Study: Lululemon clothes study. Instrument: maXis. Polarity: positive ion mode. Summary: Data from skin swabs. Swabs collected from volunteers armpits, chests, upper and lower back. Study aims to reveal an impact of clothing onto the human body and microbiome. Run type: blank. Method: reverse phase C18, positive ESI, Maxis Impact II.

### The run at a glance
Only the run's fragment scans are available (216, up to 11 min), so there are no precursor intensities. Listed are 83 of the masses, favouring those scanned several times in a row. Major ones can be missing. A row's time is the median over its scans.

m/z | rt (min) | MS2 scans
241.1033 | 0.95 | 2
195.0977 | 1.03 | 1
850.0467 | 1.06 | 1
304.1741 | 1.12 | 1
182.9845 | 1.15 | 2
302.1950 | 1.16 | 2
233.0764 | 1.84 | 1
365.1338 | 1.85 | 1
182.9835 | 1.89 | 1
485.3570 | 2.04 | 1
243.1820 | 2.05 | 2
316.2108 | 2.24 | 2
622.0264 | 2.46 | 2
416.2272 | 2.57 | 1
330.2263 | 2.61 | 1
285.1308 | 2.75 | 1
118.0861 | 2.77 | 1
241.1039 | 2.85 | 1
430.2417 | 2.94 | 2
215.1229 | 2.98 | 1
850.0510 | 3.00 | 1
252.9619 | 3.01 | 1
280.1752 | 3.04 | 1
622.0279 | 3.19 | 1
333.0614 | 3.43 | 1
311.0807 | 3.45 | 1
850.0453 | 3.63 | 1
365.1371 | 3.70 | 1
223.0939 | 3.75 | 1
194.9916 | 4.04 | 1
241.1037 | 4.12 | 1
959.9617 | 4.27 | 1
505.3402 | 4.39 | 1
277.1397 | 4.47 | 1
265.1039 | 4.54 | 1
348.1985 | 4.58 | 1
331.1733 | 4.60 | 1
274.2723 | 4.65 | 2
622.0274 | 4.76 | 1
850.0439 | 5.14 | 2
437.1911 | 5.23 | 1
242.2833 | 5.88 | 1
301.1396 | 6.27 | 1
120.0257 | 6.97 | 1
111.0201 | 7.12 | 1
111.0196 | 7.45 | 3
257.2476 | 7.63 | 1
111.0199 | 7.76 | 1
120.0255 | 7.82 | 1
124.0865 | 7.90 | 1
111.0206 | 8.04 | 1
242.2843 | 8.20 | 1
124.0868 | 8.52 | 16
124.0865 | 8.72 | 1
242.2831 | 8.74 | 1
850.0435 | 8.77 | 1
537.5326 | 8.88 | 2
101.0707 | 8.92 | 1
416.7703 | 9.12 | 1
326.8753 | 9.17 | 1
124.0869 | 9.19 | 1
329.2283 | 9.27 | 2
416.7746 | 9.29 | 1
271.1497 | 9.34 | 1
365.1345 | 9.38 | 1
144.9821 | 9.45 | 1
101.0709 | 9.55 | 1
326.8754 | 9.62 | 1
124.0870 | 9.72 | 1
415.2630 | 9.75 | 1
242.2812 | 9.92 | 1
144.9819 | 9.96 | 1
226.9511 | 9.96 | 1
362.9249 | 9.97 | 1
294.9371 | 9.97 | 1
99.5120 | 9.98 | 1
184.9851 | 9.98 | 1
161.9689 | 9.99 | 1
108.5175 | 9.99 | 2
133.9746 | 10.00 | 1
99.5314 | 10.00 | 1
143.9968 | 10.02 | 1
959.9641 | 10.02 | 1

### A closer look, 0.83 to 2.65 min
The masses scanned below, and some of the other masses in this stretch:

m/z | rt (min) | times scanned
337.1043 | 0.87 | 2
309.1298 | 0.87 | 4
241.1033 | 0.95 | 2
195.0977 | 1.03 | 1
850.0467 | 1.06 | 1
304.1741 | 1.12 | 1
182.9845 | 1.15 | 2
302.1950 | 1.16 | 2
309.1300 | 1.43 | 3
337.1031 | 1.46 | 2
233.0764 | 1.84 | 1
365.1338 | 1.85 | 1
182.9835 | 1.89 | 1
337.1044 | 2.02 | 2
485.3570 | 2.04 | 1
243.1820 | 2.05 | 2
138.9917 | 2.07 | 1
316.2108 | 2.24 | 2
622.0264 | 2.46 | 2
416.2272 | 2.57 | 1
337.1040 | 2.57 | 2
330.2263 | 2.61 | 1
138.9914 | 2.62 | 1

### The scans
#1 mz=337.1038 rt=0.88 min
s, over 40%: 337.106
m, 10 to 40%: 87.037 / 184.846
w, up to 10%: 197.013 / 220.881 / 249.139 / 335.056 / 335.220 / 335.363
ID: Tentative composition C18H18NaO5+. Another ion of the same compound would help confirm this.

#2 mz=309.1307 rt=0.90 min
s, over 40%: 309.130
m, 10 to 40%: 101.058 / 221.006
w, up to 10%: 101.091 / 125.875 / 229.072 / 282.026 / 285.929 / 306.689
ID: Tentative composition C14H22NaO6+. Another ion of the same compound would help confirm this.

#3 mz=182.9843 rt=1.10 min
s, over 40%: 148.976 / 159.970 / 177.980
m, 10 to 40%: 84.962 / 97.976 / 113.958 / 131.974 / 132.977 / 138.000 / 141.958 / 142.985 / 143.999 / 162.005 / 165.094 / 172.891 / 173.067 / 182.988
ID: Reads as inorganic or metal-containing ion. This scan alone may not settle the call.

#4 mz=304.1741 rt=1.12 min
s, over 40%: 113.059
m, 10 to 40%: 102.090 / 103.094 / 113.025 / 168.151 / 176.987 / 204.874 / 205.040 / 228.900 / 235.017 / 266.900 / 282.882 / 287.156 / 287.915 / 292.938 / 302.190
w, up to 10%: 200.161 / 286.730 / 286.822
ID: Tentative composition C14H26NO6+. This scan alone may not settle the call.

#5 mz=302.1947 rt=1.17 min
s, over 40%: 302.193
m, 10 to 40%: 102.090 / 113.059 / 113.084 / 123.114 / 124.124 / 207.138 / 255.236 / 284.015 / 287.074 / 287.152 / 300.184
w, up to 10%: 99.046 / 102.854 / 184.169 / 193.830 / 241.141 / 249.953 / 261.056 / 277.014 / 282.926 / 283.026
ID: Tentative composition C15H28NO5+. This scan alone may not settle the call.

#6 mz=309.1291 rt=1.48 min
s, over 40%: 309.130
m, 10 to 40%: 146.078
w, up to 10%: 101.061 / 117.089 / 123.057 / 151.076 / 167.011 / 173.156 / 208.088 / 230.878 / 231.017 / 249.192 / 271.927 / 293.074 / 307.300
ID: Tentative composition C14H22NaO6+. Another ion of the same compound would help confirm this.

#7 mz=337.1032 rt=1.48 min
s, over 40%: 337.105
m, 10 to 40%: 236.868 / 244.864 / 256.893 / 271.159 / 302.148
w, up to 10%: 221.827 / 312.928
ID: Tentative composition C18H18NaO5+. Another ion of the same compound would help confirm this.

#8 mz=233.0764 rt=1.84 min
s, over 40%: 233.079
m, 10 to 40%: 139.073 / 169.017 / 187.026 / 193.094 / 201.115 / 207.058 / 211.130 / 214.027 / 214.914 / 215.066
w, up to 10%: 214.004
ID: Losses from the precursor: H2O to 215.066. Tentative composition C11H14NaO4+. Another ion of the same compound would help confirm this.

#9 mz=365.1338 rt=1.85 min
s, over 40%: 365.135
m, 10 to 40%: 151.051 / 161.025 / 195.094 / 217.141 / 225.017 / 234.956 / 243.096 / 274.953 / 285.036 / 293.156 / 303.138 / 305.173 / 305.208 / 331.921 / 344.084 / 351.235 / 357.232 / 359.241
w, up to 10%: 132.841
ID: Tentative composition C20H22NaO5+. Another ion of the same compound would help confirm this. Some main peaks are unassigned, so the spectrum may be mixed.

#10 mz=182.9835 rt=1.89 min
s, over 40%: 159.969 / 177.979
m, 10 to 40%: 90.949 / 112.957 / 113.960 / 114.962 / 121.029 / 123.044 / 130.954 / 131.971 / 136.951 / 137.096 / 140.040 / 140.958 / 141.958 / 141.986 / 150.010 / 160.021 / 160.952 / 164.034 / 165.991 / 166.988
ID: Reads as inorganic or metal-containing ion. This scan alone may not settle the call.

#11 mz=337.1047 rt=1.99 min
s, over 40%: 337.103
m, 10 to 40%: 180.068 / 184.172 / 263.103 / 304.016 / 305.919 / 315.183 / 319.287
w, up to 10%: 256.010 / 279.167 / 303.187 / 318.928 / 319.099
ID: Losses from the precursor: C2H2O3 to 263.103. Tentative composition C18H18NaO5+. Another ion of the same compound would help confirm this.

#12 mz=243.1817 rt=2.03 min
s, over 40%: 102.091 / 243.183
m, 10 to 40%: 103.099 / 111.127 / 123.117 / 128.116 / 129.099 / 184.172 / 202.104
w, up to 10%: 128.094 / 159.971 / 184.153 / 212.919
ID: By mass alone: 123.117 C9H15+, 103.099 C3H11N4+. No confident formula. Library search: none.

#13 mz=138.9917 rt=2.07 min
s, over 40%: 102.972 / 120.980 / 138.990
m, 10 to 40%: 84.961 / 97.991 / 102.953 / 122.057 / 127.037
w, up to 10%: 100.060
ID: Probably not a sample metabolite as such: calcium adduct ion, CaCH7O5+.

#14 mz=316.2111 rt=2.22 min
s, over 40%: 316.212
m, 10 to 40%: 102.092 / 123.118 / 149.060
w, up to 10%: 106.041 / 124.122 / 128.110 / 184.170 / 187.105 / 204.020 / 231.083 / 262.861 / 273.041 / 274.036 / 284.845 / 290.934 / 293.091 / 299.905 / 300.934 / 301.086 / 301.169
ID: Losses from the precursor: C5H8O4 to 184.170. Ion formula C16H30NO5+; adduct and structure open. This scan alone may not settle the call.

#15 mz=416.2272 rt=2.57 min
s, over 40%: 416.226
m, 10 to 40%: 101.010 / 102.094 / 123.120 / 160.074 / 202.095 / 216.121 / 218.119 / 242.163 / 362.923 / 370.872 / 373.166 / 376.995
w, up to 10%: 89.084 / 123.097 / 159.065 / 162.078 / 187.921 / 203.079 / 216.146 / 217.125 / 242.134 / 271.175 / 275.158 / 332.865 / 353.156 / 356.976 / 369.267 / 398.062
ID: Ion formula C20H34NO8+; adduct and structure open. This scan alone may not settle the call.

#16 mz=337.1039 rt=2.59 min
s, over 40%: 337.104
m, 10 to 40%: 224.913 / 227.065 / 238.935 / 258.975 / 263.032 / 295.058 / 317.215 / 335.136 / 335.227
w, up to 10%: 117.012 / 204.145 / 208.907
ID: Losses from the precursor: C3H6 to 295.058. Tentative composition C18H18NaO5+. Another ion of the same compound would help confirm this.

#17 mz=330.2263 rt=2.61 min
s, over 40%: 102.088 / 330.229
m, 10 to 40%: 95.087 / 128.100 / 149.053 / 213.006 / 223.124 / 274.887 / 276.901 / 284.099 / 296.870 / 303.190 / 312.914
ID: Tentative composition C17H32NO5+. This scan alone may not settle the call.

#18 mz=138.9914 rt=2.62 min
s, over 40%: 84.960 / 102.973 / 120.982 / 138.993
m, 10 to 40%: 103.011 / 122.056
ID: Probably not a sample metabolite as such: calcium adduct ion, CaCH7O5+. This scan alone may not settle the call.

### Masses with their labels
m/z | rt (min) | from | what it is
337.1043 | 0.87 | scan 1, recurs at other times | tentatively C18H18NaO5+ (perhaps background, or a peak's tail)
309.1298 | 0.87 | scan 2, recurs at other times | tentatively C14H22NaO6+ (perhaps background, or a peak's tail)
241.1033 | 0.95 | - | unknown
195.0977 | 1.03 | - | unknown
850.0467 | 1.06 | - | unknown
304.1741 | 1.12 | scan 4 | tentatively C14H26NO6+
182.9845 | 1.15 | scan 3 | probably an inorganic or metal-containing ion
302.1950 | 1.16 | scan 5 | tentatively C15H28NO5+
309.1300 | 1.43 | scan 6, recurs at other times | tentatively C14H22NaO6+ (perhaps background, or a peak's tail)
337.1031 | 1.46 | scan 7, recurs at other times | tentatively C18H18NaO5+ (perhaps background, or a peak's tail)
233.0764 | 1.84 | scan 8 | tentatively C11H14NaO4+
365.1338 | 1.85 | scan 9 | tentatively C20H22NaO5+ (the spectrum may be mixed)
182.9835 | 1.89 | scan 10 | probably an inorganic or metal-containing ion
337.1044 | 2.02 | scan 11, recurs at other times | tentatively C18H18NaO5+ (perhaps background, or a peak's tail)
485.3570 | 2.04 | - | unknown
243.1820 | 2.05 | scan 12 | unknown
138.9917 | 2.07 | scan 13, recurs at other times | probably a calcium adduct ion (perhaps background, or a peak's tail)
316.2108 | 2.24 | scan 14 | probably C16H30NO5+
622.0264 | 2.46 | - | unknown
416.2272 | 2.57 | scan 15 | probably C20H34NO8+
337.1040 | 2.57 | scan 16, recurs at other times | tentatively C18H18NaO5+ (perhaps background, or a peak's tail)
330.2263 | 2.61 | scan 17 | tentatively C17H32NO5+
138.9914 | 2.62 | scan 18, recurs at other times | probably a calcium adduct ion (perhaps background, or a peak's tail)